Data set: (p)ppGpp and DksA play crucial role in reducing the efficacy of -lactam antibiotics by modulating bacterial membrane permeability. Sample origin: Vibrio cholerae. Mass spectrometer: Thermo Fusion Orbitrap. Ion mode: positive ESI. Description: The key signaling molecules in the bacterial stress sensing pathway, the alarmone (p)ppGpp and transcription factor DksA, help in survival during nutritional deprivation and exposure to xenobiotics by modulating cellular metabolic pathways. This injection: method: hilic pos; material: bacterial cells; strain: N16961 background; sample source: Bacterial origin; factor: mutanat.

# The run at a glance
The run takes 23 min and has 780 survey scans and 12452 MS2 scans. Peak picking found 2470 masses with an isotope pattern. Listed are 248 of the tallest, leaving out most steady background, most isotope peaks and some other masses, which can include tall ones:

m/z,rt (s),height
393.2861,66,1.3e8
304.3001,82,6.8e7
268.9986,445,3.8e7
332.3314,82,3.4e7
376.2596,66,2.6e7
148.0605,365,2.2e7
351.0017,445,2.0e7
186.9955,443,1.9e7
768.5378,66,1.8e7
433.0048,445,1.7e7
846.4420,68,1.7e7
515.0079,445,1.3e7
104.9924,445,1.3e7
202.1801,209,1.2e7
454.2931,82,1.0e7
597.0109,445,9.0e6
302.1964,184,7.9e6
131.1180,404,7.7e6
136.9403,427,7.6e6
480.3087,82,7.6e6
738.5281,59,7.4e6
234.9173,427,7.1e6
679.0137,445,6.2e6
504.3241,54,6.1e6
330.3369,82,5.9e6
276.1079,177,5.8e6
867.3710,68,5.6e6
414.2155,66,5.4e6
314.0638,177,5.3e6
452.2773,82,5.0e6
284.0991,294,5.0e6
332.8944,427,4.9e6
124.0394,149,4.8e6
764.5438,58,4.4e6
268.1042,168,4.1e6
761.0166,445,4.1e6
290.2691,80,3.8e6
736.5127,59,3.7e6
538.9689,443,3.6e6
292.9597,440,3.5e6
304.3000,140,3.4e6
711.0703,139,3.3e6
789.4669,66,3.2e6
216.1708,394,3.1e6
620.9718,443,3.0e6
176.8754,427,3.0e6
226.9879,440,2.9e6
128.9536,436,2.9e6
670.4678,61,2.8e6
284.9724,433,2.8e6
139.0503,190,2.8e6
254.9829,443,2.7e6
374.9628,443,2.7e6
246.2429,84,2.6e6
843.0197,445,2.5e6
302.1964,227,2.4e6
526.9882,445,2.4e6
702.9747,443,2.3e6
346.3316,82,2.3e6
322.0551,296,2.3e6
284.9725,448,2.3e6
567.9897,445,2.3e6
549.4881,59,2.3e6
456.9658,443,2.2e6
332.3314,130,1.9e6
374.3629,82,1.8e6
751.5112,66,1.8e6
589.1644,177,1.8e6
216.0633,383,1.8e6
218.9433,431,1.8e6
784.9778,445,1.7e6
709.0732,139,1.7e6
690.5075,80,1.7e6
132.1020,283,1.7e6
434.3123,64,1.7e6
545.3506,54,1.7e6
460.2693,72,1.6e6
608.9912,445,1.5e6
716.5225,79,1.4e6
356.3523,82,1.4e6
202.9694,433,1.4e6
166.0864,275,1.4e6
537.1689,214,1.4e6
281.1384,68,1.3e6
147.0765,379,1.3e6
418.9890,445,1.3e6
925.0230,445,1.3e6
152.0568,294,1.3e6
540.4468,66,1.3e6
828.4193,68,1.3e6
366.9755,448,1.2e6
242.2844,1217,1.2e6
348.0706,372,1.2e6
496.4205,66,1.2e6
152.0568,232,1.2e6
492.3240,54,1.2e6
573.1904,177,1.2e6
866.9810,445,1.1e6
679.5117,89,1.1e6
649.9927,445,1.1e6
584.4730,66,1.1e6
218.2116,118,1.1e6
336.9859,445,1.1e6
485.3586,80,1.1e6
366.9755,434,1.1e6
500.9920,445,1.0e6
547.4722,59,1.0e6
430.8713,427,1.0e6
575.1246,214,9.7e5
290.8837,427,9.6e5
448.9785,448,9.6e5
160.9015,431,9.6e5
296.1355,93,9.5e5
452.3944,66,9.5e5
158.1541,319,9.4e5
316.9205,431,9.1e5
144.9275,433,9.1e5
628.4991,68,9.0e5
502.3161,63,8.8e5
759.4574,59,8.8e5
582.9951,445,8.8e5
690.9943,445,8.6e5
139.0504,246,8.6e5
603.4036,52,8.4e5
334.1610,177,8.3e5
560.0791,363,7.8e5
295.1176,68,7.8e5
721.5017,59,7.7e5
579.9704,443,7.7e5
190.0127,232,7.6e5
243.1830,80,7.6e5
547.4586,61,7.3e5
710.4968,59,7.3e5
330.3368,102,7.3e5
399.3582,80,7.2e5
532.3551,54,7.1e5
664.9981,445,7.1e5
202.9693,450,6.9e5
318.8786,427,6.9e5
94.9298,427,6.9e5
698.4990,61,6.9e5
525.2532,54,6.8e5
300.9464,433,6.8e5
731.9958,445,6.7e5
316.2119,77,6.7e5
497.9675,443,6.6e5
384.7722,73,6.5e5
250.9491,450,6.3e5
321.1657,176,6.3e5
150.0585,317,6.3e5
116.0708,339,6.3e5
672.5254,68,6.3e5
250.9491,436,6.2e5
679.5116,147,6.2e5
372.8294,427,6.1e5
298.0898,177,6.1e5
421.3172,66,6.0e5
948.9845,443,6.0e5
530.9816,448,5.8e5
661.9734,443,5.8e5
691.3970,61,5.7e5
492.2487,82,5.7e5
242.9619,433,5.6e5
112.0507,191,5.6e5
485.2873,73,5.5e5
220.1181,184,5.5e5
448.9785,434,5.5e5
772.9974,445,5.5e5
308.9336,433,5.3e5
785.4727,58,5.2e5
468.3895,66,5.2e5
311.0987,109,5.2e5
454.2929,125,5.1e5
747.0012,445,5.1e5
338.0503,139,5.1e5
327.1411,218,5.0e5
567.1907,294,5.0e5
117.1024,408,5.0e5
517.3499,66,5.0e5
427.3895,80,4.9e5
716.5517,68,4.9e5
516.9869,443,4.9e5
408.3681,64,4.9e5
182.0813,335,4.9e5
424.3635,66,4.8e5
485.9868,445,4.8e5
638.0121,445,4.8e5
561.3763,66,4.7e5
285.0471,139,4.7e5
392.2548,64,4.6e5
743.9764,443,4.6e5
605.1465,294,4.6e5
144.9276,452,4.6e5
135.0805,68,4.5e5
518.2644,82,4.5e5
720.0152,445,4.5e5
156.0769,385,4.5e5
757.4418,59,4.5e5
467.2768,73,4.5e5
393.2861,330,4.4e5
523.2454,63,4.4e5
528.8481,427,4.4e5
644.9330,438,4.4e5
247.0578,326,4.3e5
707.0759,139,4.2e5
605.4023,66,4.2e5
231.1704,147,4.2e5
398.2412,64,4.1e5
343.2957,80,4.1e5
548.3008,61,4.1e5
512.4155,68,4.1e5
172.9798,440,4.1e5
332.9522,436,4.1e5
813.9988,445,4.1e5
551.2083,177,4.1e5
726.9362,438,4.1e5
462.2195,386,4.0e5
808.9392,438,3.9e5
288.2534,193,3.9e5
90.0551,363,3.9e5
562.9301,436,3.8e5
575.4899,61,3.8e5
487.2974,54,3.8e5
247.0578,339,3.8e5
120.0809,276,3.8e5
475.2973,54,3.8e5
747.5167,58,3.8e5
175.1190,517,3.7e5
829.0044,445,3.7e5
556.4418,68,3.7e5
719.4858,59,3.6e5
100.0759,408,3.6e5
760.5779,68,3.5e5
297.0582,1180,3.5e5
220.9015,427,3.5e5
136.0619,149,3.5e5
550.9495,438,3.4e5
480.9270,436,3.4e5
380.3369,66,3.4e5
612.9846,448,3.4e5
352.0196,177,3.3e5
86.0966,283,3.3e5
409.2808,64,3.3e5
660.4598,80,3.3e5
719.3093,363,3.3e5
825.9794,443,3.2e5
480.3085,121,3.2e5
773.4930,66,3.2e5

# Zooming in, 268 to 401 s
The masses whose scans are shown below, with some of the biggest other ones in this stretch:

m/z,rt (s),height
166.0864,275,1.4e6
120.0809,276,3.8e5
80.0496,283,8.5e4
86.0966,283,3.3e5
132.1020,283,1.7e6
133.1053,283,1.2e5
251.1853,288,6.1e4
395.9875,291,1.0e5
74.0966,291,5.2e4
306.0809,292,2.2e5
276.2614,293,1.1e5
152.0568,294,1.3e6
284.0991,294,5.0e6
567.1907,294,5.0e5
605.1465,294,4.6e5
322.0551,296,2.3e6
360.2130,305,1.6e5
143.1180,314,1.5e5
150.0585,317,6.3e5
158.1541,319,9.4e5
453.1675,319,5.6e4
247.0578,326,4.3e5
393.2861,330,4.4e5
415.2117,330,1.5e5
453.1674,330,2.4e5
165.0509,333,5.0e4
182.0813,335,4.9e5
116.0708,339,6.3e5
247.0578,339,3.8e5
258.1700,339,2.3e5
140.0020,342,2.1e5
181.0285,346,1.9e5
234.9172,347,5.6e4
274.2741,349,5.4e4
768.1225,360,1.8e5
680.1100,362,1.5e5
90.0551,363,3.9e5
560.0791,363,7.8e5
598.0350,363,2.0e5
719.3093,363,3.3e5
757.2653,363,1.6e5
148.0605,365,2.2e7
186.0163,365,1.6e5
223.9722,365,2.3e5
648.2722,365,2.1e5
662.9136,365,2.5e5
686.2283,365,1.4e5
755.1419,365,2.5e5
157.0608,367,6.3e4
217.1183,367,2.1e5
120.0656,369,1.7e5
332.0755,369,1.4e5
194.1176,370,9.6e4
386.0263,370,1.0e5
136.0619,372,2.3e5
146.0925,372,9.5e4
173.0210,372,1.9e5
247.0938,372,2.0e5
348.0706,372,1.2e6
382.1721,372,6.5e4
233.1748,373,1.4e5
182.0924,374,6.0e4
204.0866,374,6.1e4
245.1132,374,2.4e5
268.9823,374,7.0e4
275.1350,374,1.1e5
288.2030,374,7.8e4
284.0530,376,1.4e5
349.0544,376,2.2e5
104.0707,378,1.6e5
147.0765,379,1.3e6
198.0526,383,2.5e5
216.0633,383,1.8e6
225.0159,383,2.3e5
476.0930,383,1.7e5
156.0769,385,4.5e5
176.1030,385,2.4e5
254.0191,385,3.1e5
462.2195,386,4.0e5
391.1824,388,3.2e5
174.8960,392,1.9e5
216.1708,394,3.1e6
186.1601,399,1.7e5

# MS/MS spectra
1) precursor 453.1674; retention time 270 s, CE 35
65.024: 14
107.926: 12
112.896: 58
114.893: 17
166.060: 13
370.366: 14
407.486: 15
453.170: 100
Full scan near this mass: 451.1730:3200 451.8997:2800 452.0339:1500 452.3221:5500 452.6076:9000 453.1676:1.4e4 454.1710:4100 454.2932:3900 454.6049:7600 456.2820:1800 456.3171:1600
Ion formula probably C24H30KO6+. Another ion of the same compound would help confirm this. Much of the strong signal is not assigned to this ion.

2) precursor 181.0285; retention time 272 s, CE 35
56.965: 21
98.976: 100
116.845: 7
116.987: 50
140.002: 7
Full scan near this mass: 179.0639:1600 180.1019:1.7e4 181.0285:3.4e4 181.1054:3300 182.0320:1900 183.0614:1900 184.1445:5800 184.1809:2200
Reads as inorganic or metal-containing ion.

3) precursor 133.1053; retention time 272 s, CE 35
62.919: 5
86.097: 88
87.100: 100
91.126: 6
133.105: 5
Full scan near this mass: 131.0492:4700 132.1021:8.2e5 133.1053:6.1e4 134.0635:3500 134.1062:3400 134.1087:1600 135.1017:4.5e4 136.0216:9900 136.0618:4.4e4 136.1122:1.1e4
Composition C6H14NO2+; not identified further. The selected precursor is its M+1 isotope peak.

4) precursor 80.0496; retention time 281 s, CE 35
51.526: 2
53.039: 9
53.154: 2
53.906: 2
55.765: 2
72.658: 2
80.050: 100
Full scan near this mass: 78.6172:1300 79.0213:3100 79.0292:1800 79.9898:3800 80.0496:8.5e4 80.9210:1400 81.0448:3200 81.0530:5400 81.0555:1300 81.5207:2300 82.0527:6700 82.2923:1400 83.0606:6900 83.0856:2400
Composition C5H6N+; not identified further. A better scan would help confirm this.

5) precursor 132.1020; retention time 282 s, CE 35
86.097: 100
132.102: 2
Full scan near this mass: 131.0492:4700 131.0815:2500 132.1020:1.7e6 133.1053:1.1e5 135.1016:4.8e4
Likely formula C6H13NO2 ([M+H]+, ion C6H14NO2+). Likely class: Carboxylic acids and derivatives. A better scan would help confirm this.
Fragment ions:
132.102 C6H14NO2+ (precursor)
86.097 C5H12N+ (loss of CH2O2)
Candidates for C6H13NO2 [M+H]+, with the chance of each:
Leucine, CC(C)CC(N)C(=O)O (0.28)
Isoleucine, CCC(C)C(N)C(=O)O (0.07)
Norleucine, CCCCC(N)C(=O)O (0.04)
not listed (0.61)

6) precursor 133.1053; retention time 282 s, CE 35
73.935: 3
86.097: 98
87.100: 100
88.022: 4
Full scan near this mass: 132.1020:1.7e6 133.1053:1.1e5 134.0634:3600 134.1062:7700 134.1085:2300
Composition C6H14NO2+; not identified further. The selected precursor is its M+1 isotope peak.

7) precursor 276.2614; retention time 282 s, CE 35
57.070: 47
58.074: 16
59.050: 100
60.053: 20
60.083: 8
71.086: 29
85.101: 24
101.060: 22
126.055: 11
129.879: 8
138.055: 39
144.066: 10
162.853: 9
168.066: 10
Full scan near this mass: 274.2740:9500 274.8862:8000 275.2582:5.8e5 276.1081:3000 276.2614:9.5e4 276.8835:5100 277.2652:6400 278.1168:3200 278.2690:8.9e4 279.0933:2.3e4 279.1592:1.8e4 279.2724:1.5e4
Likely formula C16H34O3 ([M+H]+, ion C16H35O3+). The selected precursor is its M+1 isotope peak.

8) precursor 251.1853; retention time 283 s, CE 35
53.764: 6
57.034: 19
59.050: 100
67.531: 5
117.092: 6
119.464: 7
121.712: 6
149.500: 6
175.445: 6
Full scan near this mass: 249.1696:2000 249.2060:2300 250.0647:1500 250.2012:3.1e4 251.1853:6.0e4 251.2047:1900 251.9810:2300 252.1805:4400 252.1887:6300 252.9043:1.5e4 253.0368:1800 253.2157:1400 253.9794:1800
Tentatively Tetrapropylene glycol, CC(O)COC(C)COC(C)COC(C)CO or a related isomer (C12H26O5, [M+H]+).
Fragment ions:
117.092 C6H13O2+
59.050 C3H7O+
57.034 C3H5O+
Candidates for C12H26O5 [M+H]+, with the chance of each:
Tetrapropylene glycol, CC(O)COC(C)COC(C)COC(C)CO (0.39)
CC(O)COCC(C)OC(C)COCC(C)O (0.07)
1-[2-[2-(2-hydroxypropoxy)propoxy]propoxy]propan-2-ol, CC(O)COCC(C)OCC(C)OCC(C)O (0.06)
3-[3-[3-(3-hydroxypropoxy)propoxy]propoxy]propan-1-ol, OCCCOCCCOCCCOCCCO (0.04)
not listed (0.44)

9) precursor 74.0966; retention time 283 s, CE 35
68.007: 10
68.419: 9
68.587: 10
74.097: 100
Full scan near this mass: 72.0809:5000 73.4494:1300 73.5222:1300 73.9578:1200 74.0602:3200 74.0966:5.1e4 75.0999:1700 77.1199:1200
Composition C4H12N+; not identified further. A better scan would help confirm this.

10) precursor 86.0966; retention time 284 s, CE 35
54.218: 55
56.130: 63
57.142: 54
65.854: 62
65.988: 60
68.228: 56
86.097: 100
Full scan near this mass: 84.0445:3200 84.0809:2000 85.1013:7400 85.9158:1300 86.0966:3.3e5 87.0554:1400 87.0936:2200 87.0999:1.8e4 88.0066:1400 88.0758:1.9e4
Elutes with scan 5, whose fragments include this mass, so it may be a piece formed before the scan. Going by this scan only: Composition C5H12N+; not identified further. Possibly formed in the source. Much of the strong signal is not assigned to this ion.

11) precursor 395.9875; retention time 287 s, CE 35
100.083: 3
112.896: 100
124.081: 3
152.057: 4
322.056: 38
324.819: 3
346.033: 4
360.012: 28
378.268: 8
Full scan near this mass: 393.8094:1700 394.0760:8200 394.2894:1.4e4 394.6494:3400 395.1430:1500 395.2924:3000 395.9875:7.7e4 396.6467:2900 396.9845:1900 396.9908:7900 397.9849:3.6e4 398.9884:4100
Reads as inorganic or metal-containing ion. A better scan would help confirm this.

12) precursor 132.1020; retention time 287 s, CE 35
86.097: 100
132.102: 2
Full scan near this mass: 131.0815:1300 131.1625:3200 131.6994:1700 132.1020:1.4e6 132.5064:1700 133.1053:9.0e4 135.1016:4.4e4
Likely formula C6H13NO2 ([M+H]+, ion C6H14NO2+). Likely class: Carboxylic acids and derivatives.
Fragment ions:
132.102 C6H14NO2+ (precursor)
86.097 C5H12N+ (loss of CH2O2)
Candidates for C6H13NO2 [M+H]+, with the chance of each:
Leucine, CC(C)CC(N)C(=O)O (0.47)
Isoleucine, CCC(C)C(N)C(=O)O (0.12)
Norleucine, CCCCC(N)C(=O)O (0.03)
not listed (0.38)

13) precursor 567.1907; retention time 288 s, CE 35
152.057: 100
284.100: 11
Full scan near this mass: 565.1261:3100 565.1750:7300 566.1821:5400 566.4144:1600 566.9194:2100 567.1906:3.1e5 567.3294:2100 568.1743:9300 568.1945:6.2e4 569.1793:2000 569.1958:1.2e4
Composition C20H27N10O10+; not identified further.
Fragment ions:
152.057 C5H6N5O+

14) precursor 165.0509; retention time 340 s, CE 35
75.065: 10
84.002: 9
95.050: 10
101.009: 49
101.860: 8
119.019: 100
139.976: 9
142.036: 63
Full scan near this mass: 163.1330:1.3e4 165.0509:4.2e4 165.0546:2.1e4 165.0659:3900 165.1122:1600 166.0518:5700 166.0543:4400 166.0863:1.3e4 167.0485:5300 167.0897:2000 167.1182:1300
Reads as magnesium adduct ion (MgC6H9N2O2+).

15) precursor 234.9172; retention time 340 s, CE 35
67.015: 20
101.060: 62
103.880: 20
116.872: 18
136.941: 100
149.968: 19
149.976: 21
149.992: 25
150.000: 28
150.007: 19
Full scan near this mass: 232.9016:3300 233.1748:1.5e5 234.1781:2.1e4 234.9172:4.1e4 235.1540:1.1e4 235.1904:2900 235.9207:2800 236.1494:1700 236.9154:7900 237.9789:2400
Neutral losses: H3PO4 to 136.941.

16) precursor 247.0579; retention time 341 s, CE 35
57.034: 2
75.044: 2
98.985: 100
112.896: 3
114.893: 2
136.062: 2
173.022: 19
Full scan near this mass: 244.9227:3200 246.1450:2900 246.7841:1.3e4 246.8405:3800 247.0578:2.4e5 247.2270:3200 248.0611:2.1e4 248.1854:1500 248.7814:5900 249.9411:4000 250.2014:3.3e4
[M+H]+ of C6H15O8P, probably glycero-3-phospho-(1'-glycerol), O=P(O)(OCC(O)CO)OCC(O)CO.
Fragment ions:
173.022 C3H10O6P+ (loss of C3H6O2)
98.985 H4O4P+
Candidates for C6H15O8P [M+H]+, with the chance of each:
glycero-3-phospho-(1'-glycerol), O=P(O)(OCC(O)CO)OCC(O)CO (0.72)
O=P(O)(OCC(O)CO)OC(CO)CO (0.04)
not listed (0.24)

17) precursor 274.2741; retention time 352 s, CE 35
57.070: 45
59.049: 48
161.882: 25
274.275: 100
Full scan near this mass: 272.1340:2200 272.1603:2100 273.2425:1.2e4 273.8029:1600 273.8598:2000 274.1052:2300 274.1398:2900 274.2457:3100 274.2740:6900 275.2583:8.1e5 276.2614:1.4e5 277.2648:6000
Composition C16H36NO2+; not identified further.
Fragment ions:
274.275 C16H36NO2+ (precursor)
59.049 C3H7O+
57.070 C4H9+

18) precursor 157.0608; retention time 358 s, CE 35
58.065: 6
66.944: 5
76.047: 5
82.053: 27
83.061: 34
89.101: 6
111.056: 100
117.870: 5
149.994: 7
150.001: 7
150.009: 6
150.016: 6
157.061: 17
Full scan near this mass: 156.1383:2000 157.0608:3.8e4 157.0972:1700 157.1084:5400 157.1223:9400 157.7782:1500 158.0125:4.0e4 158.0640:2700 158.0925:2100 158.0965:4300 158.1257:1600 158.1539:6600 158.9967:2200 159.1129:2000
[M+H]+ of C6H8N2O3, probably O=C(O)C(O)Cc1c[nH]cn1. Likely class: Azoles.
Fragment ions:
157.061 C6H9N2O3+ (precursor)
111.056 C5H7N2O+ (loss of CH2O2)
83.061 C4H7N2+ from *Cc1c[nH]cn1
58.065 C3H8N+ (loss of C3HNO3)
Candidates for C6H8N2O3 [M+H]+, with the chance of each:
O=C(O)C(O)Cc1c[nH]cn1 (0.79)
not listed (0.21)

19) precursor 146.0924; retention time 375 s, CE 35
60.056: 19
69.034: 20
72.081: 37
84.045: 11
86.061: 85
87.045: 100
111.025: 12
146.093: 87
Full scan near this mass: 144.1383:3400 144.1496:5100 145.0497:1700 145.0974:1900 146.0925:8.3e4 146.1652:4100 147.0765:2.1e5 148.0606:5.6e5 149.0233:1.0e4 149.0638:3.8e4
Likely formula C5H11N3O2 ([M+H]+, ion C5H12N3O2+). Likely class: Carboxylic acids and derivatives.
Fragment ions:
146.093 C5H12N3O2+ (precursor)
87.045 C4H7O2+ (loss of CH5N3)
86.061 C4H8NO+ (loss of CH4N2O)
84.045 C4H6NO+ (loss of CH6N2O)
72.081 C4H10N+ (loss of CH2N2O2)
69.034 C4H5O+ (loss of CH7N3O)
Candidates for C5H11N3O2 [M+H]+, with the chance of each:
4-guanidinobutanoic acid, NC(N)=NCCCC(=O)O (0.43)
4-(hydrazinylmethylideneamino)butanoic acid, NN=CNCCCC(=O)O (0.09)
not listed (0.48)

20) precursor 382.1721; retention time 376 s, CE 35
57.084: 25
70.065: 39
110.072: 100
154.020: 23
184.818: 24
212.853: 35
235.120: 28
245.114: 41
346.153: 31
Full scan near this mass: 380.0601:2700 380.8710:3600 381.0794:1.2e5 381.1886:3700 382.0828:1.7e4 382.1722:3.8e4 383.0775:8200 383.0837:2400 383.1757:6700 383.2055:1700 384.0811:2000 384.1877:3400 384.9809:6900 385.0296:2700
Likely formula C16H23N5O6 ([M+H]+, ion C16H24N5O6+).
Fragment ions:
346.153 C16H20N5O4+ (loss of 2 H2O)
245.114 C10H17N2O5+
235.120 C11H15N4O2+
110.072 C5H8N3+
70.065 C4H8N+
Candidates for C16H23N5O6 [M+H]+, with the chance of each:
NC(Cc1cnc[nH]1)C(=O)N1CCCC1C(=O)NC(CCC(=O)O)C(=O)O (0.23)
not listed (0.77)

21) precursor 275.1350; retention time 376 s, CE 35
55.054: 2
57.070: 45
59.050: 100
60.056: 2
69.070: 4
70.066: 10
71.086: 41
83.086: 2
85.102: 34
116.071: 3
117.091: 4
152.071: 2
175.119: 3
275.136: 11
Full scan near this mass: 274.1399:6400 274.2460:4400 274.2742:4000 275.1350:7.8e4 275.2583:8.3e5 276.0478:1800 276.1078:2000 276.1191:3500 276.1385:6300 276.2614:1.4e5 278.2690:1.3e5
Likely formula C10H18N4O5 ([M+H]+, ion C10H19N4O5+). A better scan would help confirm this. The spectrum may be mixed.
Fragment ions:
275.136 C10H19N4O5+ (precursor)
85.102 C6H13+
71.086 C5H11+
70.066 C4H8N+
59.050 C3H7O+
57.070 C4H9+

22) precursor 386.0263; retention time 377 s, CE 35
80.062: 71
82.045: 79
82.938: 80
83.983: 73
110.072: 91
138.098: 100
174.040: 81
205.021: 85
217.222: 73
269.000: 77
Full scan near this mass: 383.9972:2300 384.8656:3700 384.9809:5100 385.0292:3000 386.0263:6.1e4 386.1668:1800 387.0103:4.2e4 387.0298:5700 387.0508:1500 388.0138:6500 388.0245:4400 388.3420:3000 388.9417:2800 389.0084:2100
Composition C10H14KN5O7P+; not identified further. Another ion of the same compound would help confirm this.

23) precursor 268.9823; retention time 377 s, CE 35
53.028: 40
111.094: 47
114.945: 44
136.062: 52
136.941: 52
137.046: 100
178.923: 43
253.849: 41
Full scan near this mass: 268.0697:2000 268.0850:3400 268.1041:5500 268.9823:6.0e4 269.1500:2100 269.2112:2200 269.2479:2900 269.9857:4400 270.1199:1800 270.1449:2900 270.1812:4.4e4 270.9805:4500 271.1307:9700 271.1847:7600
Ion formula probably C5H11KO8P+. Another ion of the same compound would help confirm this. Much of the strong signal is not assigned to this ion.

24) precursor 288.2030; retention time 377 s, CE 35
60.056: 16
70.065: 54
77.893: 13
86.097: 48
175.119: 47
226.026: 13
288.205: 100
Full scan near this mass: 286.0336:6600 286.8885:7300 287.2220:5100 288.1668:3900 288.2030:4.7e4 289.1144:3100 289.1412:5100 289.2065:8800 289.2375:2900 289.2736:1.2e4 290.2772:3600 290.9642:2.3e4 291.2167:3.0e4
Likely formula C12H25N5O3 ([M+H]+, ion C12H26N5O3+).
Fragment ions:
288.205 C12H26N5O3+ (precursor)
175.119 C6H15N4O2+
86.097 C5H12N+
70.065 C4H8N+

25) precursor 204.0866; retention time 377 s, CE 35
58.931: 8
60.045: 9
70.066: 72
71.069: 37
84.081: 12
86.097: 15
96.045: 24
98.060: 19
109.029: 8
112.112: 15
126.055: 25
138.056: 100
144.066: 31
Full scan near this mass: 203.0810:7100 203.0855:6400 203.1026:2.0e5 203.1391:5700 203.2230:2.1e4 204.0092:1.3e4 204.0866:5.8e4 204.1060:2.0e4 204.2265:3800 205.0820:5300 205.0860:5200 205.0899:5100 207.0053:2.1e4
Tentatively N-acetylglucosamine, CC(=O)NC1C(O)OC(CO)C(O)C1O or a related isomer (C8H15NO6, [M+H-H2O]+). Likely class: Organooxygen compounds.
Fragment ions:
144.066 C6H10NO3+ (loss of C2H4O2)
138.056 C7H8NO2+
126.055 C6H8NO2+ (loss of C2H6O3)
109.029 C6H5O2+
98.060 C5H8NO+
96.045 C5H6NO+
86.097 C5H12N+
84.081 C5H10N+
70.066 C4H8N+
60.045 C2H6NO+
Candidates, with the chance of each:
N-acetylglucosamine, CC(=O)NC1C(O)OC(CO)C(O)C1O as [M+H-H2O]+ (0.22)
N-Acetyl-D-Mannosamine, CC(=O)NC(C=O)C(O)C(O)C(O)CO as [M+H-H2O]+ (0.12)
CC(=O)NC1C2OCC(O2)C(O)C1O as [M+H]+ (0.10)
CC(=O)NC1C(O)C(O)OC(CO)C1O as [M+H-H2O]+ (0.04)
not listed (0.52)

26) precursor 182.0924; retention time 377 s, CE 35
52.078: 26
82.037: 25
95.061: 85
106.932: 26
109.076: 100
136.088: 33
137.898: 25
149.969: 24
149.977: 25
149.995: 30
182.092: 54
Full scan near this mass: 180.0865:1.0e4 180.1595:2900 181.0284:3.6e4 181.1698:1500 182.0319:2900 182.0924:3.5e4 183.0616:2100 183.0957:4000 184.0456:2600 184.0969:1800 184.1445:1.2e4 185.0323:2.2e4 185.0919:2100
Ion formula probably C8H12N3O2+.
Fragment ions:
182.092 C8H12N3O2+ (precursor)
136.088 C7H10N3+ (loss of CH2O2)
109.076 C6H9N2+ (loss of C2H3NO2)
95.061 C5H7N2+ (loss of C3H5NO2)
Candidates for C8H11N3O2 [M+H]+, with the chance of each:
Cn1cnc2c1CC(C(=O)O)NC2 (0.05)
Cc1cnc2n1CC(C(=O)O)NC2 (0.03)
CNC(Cc1cccnn1)C(=O)O (in silico) (0.03)
not listed (0.89)

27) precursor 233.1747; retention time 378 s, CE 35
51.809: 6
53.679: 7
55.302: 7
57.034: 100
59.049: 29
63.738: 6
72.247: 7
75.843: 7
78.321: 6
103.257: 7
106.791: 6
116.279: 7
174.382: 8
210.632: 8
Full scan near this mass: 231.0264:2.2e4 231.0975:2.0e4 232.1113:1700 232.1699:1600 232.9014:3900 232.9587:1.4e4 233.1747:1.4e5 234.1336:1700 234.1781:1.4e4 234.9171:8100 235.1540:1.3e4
Composition C12H25O4+; not identified further.
Fragment ions:
59.049 C3H7O+
57.034 C3H5O+

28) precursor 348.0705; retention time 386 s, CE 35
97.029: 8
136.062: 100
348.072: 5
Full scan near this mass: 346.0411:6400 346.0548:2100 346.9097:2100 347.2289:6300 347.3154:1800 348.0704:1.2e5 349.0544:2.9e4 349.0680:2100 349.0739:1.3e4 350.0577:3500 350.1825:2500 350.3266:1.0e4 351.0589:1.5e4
3'-AMP, Nc1ncnc2c1ncn2C1OC(CO)C(OP(=O)(O)O)C1O or a close isomer (C10H14N5O7P, [M+H]+). Likely class: Purine nucleotides.
Fragment ions:
348.072 C10H15N5O7P+ (precursor)
136.062 C5H6N5+
97.029 C5H5O2+

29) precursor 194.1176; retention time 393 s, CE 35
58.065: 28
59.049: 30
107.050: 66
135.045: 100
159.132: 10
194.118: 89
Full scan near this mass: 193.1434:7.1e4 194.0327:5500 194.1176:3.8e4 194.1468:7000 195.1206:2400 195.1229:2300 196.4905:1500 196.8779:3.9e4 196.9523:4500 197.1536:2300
Composition C11H16NO2+; not identified further.
Fragment ions:
194.118 C11H16NO2+ (precursor)
135.045 C8H7O2+ (loss of C3H9N)
107.050 C7H7O+ (loss of C4H9NO)
59.049 C3H7O+
58.065 C3H8N+
Candidates for C11H16NO2 [M]+, with the chance of each:
(4-carboxyphenyl)methyl-trimethylazanium, C[N+](C)(C)Cc1ccc(C(=O)O)cc1 (0.33)
not listed (0.67)

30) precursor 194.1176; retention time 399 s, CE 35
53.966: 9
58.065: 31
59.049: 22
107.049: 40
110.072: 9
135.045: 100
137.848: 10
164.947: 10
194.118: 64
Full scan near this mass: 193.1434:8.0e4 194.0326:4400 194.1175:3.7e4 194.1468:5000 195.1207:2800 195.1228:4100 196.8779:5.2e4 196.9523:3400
Likely formula C11H16NO2 ([M]+, ion C11H16NO2+).
Fragment ions:
194.118 C11H16NO2+ (precursor)
135.045 C8H7O2+ (loss of C3H9N)
107.049 C7H7O+ (loss of C4H9NO)
59.049 C3H7O+
58.065 C3H8N+
Candidates for C11H16NO2 [M]+, with the chance of each:
(4-carboxyphenyl)methyl-trimethylazanium, C[N+](C)(C)Cc1ccc(C(=O)O)cc1 (0.55)
(3-carboxyphenyl)methyl-trimethylazanium, C[N+](C)(C)Cc1cccc(C(=O)O)c1 (0.06)
not listed (0.39)

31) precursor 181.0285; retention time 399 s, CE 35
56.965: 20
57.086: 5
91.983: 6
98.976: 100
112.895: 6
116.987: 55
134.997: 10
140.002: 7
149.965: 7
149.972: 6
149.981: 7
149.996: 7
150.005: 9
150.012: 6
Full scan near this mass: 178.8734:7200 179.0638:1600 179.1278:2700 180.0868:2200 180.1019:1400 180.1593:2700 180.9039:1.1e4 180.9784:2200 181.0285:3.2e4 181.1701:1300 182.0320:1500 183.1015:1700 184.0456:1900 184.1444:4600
Reads as inorganic or metal-containing ion.

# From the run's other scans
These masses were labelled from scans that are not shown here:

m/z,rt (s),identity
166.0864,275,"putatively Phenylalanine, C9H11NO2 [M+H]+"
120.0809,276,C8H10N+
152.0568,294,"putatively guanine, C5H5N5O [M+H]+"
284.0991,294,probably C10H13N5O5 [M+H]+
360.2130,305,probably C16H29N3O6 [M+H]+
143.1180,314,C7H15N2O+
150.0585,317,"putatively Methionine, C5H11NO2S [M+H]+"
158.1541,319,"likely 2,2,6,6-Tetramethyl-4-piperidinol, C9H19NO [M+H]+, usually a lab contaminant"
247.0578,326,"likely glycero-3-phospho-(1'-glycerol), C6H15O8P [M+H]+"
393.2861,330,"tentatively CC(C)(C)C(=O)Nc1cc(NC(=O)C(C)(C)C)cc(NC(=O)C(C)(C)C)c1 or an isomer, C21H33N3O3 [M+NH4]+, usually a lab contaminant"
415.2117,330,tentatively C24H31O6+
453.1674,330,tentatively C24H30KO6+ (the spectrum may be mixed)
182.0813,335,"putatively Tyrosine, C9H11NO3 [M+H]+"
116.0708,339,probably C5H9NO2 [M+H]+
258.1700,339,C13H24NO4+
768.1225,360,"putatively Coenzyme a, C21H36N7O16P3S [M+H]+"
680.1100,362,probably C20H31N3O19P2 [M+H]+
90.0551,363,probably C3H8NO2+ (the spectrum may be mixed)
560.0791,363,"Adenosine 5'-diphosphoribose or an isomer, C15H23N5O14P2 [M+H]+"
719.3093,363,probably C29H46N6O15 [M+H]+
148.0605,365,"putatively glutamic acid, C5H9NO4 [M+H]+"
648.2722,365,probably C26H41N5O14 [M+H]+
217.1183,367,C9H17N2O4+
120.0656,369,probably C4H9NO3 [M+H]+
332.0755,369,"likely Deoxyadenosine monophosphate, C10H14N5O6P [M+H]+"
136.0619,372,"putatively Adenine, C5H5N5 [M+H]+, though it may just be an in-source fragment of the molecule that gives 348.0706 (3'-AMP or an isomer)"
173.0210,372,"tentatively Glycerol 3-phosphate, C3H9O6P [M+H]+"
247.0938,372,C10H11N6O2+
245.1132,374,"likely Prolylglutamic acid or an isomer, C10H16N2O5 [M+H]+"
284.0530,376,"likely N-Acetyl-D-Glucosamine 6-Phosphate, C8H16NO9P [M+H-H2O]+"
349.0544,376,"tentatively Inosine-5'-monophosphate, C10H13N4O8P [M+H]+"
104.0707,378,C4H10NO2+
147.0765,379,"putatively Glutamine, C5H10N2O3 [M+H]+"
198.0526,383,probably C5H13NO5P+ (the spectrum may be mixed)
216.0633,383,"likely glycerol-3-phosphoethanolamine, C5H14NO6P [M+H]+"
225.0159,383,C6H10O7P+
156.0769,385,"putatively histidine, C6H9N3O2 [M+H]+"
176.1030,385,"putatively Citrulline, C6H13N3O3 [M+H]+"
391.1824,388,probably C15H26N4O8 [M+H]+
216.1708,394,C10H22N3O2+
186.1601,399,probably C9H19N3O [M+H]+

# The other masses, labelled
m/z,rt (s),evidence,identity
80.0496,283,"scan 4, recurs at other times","probably C5H6N+ (perhaps background, or a peak's tail)"
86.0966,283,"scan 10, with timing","C5H12N+, probably an in-source fragment of the molecule that gives 132.1020 (C6H13NO2)"
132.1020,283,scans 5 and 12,probably C6H13NO2 [M+H]+
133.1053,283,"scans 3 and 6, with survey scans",probably an isotope peak of 132.1020
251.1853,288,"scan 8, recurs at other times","tentatively Tetrapropylene glycol or an isomer, C12H26O5 [M+H]+, usually a lab contaminant (perhaps background, or a peak's tail)"
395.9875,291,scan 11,probably an inorganic or metal-containing ion
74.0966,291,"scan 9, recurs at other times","probably C4H12N+ (perhaps background, or a peak's tail)"
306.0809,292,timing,probably [M+Na]+ of the molecule that gives 284.0991 (C10H13N5O5)
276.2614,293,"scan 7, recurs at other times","perhaps an isotope peak of C16H35O3+ (perhaps background, or a peak's tail)"
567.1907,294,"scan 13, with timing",probably [2M+H]+ of the molecule that gives 284.0991 (C10H13N5O5)
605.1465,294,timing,probably [2M+K]+ of the molecule that gives 284.0991 (C10H13N5O5)
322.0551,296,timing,probably [M+K]+ of the molecule that gives 284.0991 (C10H13N5O5)
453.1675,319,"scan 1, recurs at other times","tentatively C24H30KO6+ (the spectrum may be mixed) (perhaps background, or a peak's tail)"
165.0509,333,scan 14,probably a magnesium adduct ion
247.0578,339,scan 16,"likely glycero-3-phospho-(1'-glycerol), C6H15O8P [M+H]+"
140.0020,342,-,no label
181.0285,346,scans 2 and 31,probably an inorganic or metal-containing ion
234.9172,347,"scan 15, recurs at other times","no label (perhaps background, or a peak's tail)"
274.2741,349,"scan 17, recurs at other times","C16H36NO2+ (perhaps background, or a peak's tail)"
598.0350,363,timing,probably [M+K]+ of the molecule that gives 560.0791 (Adenosine 5'-diphosphoribose or an isomer)
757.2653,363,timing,probably [M+K]+ of the molecule that gives 719.3093 (C29H46N6O15)
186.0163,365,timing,probably [M+K]+ of the molecule that gives 148.0605 (putatively glutamic acid)
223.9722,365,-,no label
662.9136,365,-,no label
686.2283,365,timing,probably [M+K]+ of the molecule that gives 648.2722 (C26H41N5O14)
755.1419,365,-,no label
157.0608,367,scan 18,"likely O=C(O)C(O)Cc1c[nH]cn1, C6H8N2O3 [M+H]+"
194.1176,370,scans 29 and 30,probably C11H16NO2 [M]+
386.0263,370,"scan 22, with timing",probably [M+K]+ of the molecule that gives 348.0706 (3'-AMP or an isomer)
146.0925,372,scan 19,probably C5H11N3O2 [M+H]+
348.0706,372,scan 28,"3'-AMP or an isomer, C10H14N5O7P [M+H]+"
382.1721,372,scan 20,probably C16H23N5O6 [M+H]+
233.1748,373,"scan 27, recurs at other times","C12H25O4+ (perhaps background, or a peak's tail)"
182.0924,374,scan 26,tentatively C8H12N3O2+
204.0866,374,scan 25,"tentatively N-acetylglucosamine or an isomer, C8H15NO6 [M+H-H2O]+"
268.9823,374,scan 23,tentatively C5H11KO8P+ (the spectrum may be mixed)
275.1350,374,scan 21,probably C10H18N4O5 [M+H]+ (the spectrum may be mixed)
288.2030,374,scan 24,probably C12H25N5O3 [M+H]+
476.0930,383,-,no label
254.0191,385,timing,probably [M+K]+ of the molecule that gives 216.0633 (likely glycerol-3-phosphoethanolamine)
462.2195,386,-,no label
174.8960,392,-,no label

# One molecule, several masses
- At 283 s, 2 masses probably come from one molecule, C6H13NO2: 132.1020 [M+H]+ and 86.0966 fragment.
- At 294 s, 5 masses probably come from one molecule, C10H13N5O5: 284.0991 [M+H]+, 306.0809 [M+Na]+, 322.0551 [M+K]+, 567.1907 [2M+H]+ and 605.1465 [2M+K]+.
- At 363 s, 2 masses probably come from one molecule, Adenosine 5'-diphosphoribose or an isomer (C15H23N5O14P2): 560.0791 [M+H]+ and 598.0350 [M+K]+.
- At 363 s, 2 masses probably come from one molecule, C29H46N6O15: 719.3093 [M+H]+ and 757.2653 [M+K]+.
- At 365 s, 2 masses probably come from one molecule, putatively glutamic acid (C5H9NO4): 148.0605 [M+H]+ and 186.0163 [M+K]+.
- At 365 s, 2 masses probably come from one molecule, C26H41N5O14: 648.2722 [M+H]+ and 686.2283 [M+K]+.
- At 372 s, 2 masses probably come from one molecule, 3'-AMP or an isomer (C10H14N5O7P): 348.0706 [M+H]+ and 386.0263 [M+K]+.
- At 383 s, 2 masses probably come from one molecule, likely glycerol-3-phosphoethanolamine (C5H14NO6P): 216.0633 [M+H]+ and 254.0191 [M+K]+.